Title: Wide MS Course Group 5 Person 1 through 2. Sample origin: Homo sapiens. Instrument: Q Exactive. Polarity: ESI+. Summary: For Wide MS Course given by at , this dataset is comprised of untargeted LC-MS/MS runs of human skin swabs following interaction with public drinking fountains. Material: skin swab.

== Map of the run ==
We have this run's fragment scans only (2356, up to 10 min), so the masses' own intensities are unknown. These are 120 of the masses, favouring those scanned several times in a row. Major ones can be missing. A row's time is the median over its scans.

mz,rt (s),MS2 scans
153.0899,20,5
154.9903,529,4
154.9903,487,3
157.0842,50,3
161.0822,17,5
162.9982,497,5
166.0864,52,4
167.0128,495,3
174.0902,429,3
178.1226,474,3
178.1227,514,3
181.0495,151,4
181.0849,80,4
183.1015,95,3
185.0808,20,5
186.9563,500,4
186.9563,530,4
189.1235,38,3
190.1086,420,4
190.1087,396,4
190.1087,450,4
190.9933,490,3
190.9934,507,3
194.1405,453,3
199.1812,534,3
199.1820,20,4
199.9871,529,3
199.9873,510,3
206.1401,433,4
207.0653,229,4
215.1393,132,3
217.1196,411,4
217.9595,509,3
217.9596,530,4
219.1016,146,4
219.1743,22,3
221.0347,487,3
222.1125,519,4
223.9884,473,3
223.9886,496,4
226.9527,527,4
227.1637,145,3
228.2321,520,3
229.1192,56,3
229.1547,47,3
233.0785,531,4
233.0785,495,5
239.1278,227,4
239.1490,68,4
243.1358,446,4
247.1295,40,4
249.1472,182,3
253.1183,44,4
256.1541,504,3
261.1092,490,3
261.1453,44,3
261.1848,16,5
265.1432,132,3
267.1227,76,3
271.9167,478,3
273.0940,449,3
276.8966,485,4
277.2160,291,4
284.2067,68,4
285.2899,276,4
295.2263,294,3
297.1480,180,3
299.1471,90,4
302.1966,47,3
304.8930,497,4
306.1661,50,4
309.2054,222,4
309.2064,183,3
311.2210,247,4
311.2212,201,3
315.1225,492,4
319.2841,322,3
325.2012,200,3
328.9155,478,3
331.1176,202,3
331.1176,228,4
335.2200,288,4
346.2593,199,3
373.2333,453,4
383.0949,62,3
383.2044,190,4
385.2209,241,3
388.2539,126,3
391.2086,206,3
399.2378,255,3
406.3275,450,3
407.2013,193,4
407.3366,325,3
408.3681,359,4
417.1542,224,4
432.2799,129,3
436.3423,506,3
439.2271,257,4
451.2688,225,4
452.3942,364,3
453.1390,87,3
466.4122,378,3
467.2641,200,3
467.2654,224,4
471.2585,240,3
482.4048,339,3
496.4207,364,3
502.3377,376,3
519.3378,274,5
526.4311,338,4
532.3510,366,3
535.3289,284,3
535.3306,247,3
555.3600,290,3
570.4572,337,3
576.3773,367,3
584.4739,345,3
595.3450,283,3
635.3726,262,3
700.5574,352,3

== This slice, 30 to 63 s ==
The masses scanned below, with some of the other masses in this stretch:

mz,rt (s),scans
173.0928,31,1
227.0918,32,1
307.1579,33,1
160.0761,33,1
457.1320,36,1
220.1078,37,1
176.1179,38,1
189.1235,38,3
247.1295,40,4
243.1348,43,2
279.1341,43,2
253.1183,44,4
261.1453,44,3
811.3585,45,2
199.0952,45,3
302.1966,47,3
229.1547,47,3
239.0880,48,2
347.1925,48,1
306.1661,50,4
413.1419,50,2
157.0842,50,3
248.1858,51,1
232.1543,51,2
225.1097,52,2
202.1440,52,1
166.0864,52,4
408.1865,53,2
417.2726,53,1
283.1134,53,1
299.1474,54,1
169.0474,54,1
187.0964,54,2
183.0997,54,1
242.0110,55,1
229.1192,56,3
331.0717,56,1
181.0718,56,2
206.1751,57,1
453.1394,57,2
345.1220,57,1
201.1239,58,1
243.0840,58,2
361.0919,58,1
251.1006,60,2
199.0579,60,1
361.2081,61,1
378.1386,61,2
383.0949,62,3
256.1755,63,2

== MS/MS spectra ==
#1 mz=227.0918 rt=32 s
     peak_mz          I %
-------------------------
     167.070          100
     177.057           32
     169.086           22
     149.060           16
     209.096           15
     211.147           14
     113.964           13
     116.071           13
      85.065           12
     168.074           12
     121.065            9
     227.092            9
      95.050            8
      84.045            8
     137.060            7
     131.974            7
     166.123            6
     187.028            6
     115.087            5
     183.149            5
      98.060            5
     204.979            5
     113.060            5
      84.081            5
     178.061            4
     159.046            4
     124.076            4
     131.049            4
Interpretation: Best ion formula, uncertain: C11H15O5+. Estimated probability 0.83.
Peak formulas, by exact mass:
- 85.065 = C5H9O+
- 95.050 = C6H7O+
- 113.060 = C6H9O2+
- 121.065 = C8H9O+
- 131.049 = C9H7O+
- 137.060 = C8H9O2+ loss of C3H6O3
- 149.060 = C9H9O2+ loss of C2H6O3
- 167.070 = C9H11O3+ loss of C2H4O2
- 169.086 = C9H13O3+ loss of C2H2O2
- 227.092 = C11H15O5+ (precursor)

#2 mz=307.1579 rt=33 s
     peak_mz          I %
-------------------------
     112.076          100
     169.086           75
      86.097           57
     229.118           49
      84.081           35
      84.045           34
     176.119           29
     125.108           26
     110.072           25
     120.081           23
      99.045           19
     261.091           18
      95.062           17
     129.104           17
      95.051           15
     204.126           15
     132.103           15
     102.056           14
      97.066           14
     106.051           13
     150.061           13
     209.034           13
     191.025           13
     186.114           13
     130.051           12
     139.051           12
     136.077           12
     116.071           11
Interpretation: Fragments with one fitting formula: 125.108 C7H13N2+, 120.081 C8H10N+, 112.076 C6H10NO+, 86.097 C5H12N+, 84.081 C5H10N+, 84.045 C4H6NO+. Possible markers: 120.081 (phenylalanine immonium), 86.097 (leucine or isoleucine immonium), 84.081 (lysine or pipecolate immonium).

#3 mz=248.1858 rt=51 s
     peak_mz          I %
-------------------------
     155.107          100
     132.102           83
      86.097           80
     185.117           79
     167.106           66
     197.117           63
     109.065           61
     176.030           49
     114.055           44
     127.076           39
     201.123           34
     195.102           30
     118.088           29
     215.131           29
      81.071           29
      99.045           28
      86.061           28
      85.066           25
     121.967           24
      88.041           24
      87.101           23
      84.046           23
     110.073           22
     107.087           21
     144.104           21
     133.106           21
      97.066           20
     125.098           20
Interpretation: Best ion formula, uncertain: C12H26NO4+.

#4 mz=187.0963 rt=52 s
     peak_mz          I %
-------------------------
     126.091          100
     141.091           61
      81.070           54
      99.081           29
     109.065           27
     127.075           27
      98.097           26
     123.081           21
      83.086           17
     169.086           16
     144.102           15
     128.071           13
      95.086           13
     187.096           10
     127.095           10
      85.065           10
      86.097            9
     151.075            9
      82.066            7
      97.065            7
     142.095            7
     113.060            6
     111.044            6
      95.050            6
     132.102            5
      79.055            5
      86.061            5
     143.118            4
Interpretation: Ion C9H15O4+, likely [M+H]+ of C9H14O4; structure open. Estimated probability 0.75.
Peak formulas, by exact mass:
- 79.055 = C6H7+
- 81.070 = C6H9+
- 83.086 = C6H11+
- 85.065 = C5H9O+
- 95.050 = C6H7O+ loss of C3H8O3
- 95.086 = C7H11+ loss of C2H4O4
- 97.065 = C6H9O+ loss of C3H6O3
- 99.081 = C6H11O+ loss of C3H4O3
- 109.065 = C7H9O+ loss of C2H6O3
- 111.044 = C6H7O2+ loss of C3H8O2
- 113.060 = C6H9O2+ loss of C3H6O2
- 127.075 = C7H11O2+ loss of C2H4O2
- 141.091 = C8H13O2+ loss of CH2O2
- 151.075 = C9H11O2+ loss of 2 H2O
- 169.086 = C9H13O3+ loss of H2O
- 187.096 = C9H15O4+ (precursor)

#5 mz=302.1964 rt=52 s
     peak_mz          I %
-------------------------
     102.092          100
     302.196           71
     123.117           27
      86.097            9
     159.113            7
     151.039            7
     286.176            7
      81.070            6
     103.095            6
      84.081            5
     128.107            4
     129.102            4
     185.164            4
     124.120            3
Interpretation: [M+H]+ of C15H27NO5; best candidate, uncertain: CC1(C)CC(OC(=O)CCC(=O)O)CC(C)(C)N1CCO. Estimated probability 0.70.
Peak formulas, by exact mass:
- 81.070 = C6H9+
- 84.081 = C5H10N+
- 86.097 = C5H12N+
- 102.092 = C5H12NO+
- 123.117 = C9H15+
- 151.039 = C8H7O3+
- 302.196 = C15H28NO5+ (precursor)
Candidates for C15H27NO5 [M+H]+, with the chance of each:
- CC1(C)CC(OC(=O)CCC(=O)O)CC(C)(C)N1CCO 0.70
- none of these 0.30

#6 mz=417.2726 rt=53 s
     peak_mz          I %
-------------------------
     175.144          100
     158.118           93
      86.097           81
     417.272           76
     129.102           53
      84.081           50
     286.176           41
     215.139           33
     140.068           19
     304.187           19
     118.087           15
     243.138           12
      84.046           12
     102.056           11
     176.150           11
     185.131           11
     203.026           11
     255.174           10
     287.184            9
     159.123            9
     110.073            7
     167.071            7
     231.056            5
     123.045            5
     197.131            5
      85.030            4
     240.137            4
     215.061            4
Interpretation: Fragments with one fitting formula: 118.087 C5H12NO2+, 86.097 C5H12N+, 84.081 C5H10N+. Possible markers: 86.097 (leucine or isoleucine immonium), 84.081 (lysine or pipecolate immonium).

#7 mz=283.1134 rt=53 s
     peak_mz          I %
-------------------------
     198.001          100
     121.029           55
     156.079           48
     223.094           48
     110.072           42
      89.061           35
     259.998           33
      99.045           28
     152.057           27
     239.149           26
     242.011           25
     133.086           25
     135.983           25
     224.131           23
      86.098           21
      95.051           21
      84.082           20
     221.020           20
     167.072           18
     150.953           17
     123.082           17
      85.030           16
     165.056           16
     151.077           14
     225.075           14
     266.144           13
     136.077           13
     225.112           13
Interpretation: Mass differences fit C2H4O2 to 223.094. Fragments with one fitting formula: 99.045 C5H7O2+.

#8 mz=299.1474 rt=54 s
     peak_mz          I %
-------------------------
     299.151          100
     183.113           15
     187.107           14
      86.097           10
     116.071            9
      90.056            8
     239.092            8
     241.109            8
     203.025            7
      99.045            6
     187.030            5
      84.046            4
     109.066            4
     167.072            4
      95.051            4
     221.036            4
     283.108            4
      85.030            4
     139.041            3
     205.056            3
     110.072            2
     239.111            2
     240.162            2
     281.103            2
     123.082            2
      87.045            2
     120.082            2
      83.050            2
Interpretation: Fragments with one fitting formula: 116.071 C5H10NO2+, 90.056 C3H8NO2+, 86.097 C5H12N+, 83.050 C5H7O+. Possible markers: 86.097 (leucine or isoleucine immonium).

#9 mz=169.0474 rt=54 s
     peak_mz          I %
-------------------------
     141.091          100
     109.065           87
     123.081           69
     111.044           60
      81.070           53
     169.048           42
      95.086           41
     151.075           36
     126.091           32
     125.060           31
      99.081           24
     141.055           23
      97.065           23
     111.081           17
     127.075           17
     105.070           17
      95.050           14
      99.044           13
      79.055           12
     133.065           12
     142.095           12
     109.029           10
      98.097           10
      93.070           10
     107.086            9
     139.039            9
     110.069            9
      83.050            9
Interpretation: Best ion formula, uncertain: C6H10NaO4+. The call may need more than this one scan. Much of the strong signal is not assigned to this ion.

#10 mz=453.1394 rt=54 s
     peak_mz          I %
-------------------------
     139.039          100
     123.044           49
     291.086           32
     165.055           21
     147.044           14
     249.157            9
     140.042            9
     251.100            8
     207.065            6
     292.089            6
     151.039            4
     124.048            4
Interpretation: Tentatively Catechin 7-O-glucopyranoside, OCC1OC(Oc2cc(O)c3c(c2)OC(c2ccc(O)c(O)c2)C(O)C3)C(O)C(O)C1O or a related isomer (C21H24O11, [M+H]+). Estimated probability 0.50. Likely class: Flavonoids.
Peak formulas, by exact mass:
- 123.044 = C7H7O2+
- 139.039 = C7H7O3+
- 147.044 = C9H7O2+
- 165.055 = C9H9O3+
- 207.065 = C11H11O4+
- 291.086 = C15H15O6+

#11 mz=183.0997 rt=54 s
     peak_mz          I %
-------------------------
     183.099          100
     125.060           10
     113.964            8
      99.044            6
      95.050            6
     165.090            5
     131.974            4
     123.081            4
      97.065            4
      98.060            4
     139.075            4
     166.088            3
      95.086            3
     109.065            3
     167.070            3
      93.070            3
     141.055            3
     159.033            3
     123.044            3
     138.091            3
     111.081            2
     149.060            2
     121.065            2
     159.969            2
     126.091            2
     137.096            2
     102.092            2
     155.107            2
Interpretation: Ion formula C6H11N6O+; adduct and structure open. May be an in-source fragment.

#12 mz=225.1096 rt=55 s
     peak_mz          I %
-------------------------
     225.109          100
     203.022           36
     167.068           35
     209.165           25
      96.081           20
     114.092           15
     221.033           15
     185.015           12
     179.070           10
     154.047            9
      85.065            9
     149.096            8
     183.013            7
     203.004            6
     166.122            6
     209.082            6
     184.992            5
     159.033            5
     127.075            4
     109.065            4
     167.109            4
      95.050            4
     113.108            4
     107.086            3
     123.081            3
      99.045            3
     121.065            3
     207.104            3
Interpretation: Best ion formula, uncertain: C10H18NaO4+.

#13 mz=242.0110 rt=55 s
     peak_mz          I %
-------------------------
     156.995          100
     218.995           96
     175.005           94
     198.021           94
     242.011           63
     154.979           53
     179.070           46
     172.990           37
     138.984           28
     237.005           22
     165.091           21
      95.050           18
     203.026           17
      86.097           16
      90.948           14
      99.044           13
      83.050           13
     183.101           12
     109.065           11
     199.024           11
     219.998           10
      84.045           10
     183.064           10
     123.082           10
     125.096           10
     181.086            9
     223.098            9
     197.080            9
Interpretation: Probably not a sample metabolite as such: iron adduct ion, FeC8H12NO4+. Estimated probability 0.91.

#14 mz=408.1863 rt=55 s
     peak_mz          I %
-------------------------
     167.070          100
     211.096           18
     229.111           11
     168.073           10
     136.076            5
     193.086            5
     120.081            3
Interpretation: Tentatively COc1cc(CC(O)CO)cc(OC)c1OC1OC(CO)C(O)C(O)C1O or a related isomer (C17H26O10, [M+NH4]+). Estimated probability 0.53.
Peak formulas, by exact mass:
- 167.070 = C9H11O3+
- 193.086 = C11H13O3+
- 211.096 = C11H15O4+
- 229.111 = C14H15NO2+•

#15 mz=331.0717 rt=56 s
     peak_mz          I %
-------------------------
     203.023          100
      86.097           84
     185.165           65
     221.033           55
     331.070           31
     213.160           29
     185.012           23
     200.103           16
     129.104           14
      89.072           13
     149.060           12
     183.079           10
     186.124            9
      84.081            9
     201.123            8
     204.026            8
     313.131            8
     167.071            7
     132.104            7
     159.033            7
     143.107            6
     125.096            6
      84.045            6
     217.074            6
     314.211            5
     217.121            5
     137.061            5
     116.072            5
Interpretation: Fragments with one fitting formula: 143.107 C8H15O2+, 125.096 C8H13O+, 89.072 C3H9N2O+, 86.097 C5H12N+, 84.081 C5H10N+, 84.045 C4H6NO+. Possible markers: 86.097 (leucine or isoleucine immonium).

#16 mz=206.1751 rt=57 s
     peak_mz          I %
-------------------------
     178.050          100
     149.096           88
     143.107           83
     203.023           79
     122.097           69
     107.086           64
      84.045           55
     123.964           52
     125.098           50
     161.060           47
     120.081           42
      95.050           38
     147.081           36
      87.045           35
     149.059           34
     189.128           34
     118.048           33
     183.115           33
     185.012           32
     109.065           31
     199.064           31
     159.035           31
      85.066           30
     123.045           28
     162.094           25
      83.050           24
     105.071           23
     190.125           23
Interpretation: Best ion formula, uncertain: C10H24NO3+. Much of the strong signal is not assigned to this ion.

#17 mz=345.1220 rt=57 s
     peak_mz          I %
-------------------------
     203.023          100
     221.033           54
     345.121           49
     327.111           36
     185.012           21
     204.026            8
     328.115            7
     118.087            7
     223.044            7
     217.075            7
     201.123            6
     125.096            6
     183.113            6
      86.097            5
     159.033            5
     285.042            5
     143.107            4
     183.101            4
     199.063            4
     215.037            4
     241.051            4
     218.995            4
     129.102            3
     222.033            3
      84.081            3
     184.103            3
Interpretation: Mass differences fit H2O to 327.111. Fragments with one fitting formula: 118.087 C5H12NO2+, 86.097 C5H12N+. Tentative formulas, best first: C13H21N4O5S+ 0.11.

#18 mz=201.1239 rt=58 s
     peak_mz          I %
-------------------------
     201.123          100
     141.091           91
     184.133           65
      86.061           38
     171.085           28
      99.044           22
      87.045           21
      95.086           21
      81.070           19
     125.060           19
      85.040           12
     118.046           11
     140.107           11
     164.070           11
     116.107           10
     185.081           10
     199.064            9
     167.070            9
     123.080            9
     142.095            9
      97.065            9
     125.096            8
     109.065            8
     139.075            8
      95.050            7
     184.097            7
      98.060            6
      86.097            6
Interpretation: Best ion formula, uncertain: C9H17N2O3+. Estimated probability 0.83.
Peak formulas, by exact mass:
- 81.070 = C6H9+
- 85.040 = C3H5N2O+
- 86.061 = C4H8NO+
- 86.097 = C5H12N+
- 87.045 = C4H7O2+
- 95.050 = C6H7O+
- 95.086 = C7H11+
- 97.065 = C6H9O+
- 98.060 = C5H8NO+
- 99.044 = C5H7O2+
- 109.065 = C7H9O+ loss of C2H8N2O2
- 116.107 = C6H14NO+ loss of C3H3NO2
- 125.060 = C7H9O2+ loss of C2H8N2O
- 125.096 = C8H13O+ loss of CH4N2O2
- 139.075 = C8H11O2+ loss of CH6N2O
- 140.107 = C8H14NO+ loss of CH3NO2
- 141.091 = C8H13O2+ loss of CH4N2O
- 184.097 = C9H14NO3+ loss of NH3
- 201.123 = C9H17N2O3+ (precursor)

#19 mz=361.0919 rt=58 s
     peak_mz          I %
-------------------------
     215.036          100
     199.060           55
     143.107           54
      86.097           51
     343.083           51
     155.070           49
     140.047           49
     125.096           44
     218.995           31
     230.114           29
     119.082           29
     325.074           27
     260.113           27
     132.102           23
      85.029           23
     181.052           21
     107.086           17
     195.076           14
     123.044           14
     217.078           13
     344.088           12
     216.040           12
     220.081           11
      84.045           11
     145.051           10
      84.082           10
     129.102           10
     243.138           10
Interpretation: Mass differences fit H2O to 343.083. Fragments with one fitting formula: 119.082 C4H11N2O2+, 107.086 C8H11+, 86.097 C5H12N+, 85.029 C4H5O2+, 84.082 C5H10N+, 84.045 C4H6NO+. Possible markers: 86.097 (leucine or isoleucine immonium).

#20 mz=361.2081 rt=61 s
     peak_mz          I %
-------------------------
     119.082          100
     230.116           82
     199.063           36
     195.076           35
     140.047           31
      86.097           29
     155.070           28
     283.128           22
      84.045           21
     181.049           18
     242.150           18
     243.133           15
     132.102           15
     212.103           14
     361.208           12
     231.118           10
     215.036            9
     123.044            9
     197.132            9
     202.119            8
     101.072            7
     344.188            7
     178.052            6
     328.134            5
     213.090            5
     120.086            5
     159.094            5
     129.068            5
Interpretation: Ion C15H29N4O6+, likely [M+H]+ of C15H28N4O6; structure open. A better scan would help confirm this. Estimated probability 0.81.
Peak formulas, by exact mass:
- 84.045 = C4H6NO+
- 86.097 = C5H12N+
- 119.082 = C4H11N2O2+
- 123.044 = C7H7O2+
- 132.102 = C6H14NO2+
- 140.047 = C7H8O3+•
- 155.070 = C8H11O3+
- 181.049 = C9H9O4+
- 195.076 = C9H11N2O3+
- 199.063 = C12H9NO2+•
- 202.119 = C8H16N3O3+
- 212.103 = C9H14N3O3+
- 242.150 = C11H20N3O3+
- 243.133 = C11H19N2O4+
- 283.128 = C13H19N2O5+
- 361.208 = C15H29N4O6+ (precursor)

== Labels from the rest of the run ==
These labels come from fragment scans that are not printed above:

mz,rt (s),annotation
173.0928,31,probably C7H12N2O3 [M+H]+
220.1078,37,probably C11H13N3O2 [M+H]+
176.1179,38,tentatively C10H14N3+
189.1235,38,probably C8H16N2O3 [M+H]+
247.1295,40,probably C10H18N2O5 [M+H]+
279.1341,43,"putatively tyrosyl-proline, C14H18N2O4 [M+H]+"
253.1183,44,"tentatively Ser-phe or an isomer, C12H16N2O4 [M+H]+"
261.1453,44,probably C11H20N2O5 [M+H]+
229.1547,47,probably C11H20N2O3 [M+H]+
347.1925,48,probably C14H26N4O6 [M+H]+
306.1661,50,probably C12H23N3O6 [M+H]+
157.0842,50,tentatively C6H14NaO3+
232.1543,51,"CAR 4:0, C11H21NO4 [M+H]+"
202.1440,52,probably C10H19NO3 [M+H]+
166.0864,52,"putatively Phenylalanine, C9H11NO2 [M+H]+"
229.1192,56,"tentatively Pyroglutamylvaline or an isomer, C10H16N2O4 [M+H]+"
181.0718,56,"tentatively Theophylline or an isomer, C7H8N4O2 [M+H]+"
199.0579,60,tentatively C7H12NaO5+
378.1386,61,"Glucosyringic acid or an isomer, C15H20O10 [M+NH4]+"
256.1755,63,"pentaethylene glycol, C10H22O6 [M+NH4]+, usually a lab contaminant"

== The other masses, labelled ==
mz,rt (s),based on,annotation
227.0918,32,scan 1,tentatively C11H15O5+
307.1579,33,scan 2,not assigned
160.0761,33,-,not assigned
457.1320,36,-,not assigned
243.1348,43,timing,probably [M+H-H2O]+ of the molecule that gives 261.1453 (C11H20N2O5)
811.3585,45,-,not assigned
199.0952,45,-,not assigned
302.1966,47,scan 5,"tentatively CC1(C)CC(OC(=O)CCC(=O)O)CC(C)(C)N1CCO, C15H27NO5 [M+H]+, usually a lab contaminant"
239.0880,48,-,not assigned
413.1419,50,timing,probably [M+Na]+ of the molecule that gives 408.1865 (tentatively COc1cc(CC(O)CO)cc(OC)c1OC1OC(CO)C(O)C(O)C1O or an isomer)
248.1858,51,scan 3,tentatively C12H26NO4+
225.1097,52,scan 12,tentatively C10H18NaO4+
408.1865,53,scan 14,"tentatively COc1cc(CC(O)CO)cc(OC)c1OC1OC(CO)C(O)C(O)C1O or an isomer, C17H26O10 [M+NH4]+"
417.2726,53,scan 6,not assigned
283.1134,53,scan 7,not assigned
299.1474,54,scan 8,not assigned
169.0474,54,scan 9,tentatively C6H10NaO4+ (the spectrum may be mixed)
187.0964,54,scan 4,probably C9H14O4 [M+H]+
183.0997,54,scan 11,probably C6H11N6O+
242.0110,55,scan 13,probably an iron adduct ion
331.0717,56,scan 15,not assigned
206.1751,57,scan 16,tentatively C10H24NO3+ (the spectrum may be mixed)
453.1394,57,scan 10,"tentatively Catechin 7-O-glucopyranoside or an isomer, C21H24O11 [M+H]+"
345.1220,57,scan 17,not assigned
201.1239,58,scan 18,tentatively C9H17N2O3+
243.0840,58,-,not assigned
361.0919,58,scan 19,not assigned
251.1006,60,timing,probably [M+Na]+ of the molecule that gives 229.1192 (tentatively Pyroglutamylvaline or an isomer)
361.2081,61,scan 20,probably C15H28N4O6 [M+H]+
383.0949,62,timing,probably [M+Na]+ of the molecule that gives 378.1386 (Glucosyringic acid or an isomer)

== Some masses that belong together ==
- At 44 s, 2 masses probably come from one molecule, C11H20N2O5: 261.1453 [M+H]+ and 243.1348 [M+H-H2O]+.
- At 53 s, 2 masses probably come from one molecule, tentatively COc1cc(CC(O)CO)cc(OC)c1OC1OC(CO)C(O)C(O)C1O or an isomer (C17H26O10): 408.1865 [M+NH4]+ and 413.1419 [M+Na]+.
- At 56 s, 2 masses probably come from one molecule, tentatively Pyroglutamylvaline or an isomer (C10H16N2O4): 229.1192 [M+H]+ and 251.1006 [M+Na]+.
- At 61 s, 2 masses probably come from one molecule, Glucosyringic acid or an isomer (C15H20O10): 378.1386 [M+NH4]+ and 383.0949 [M+Na]+.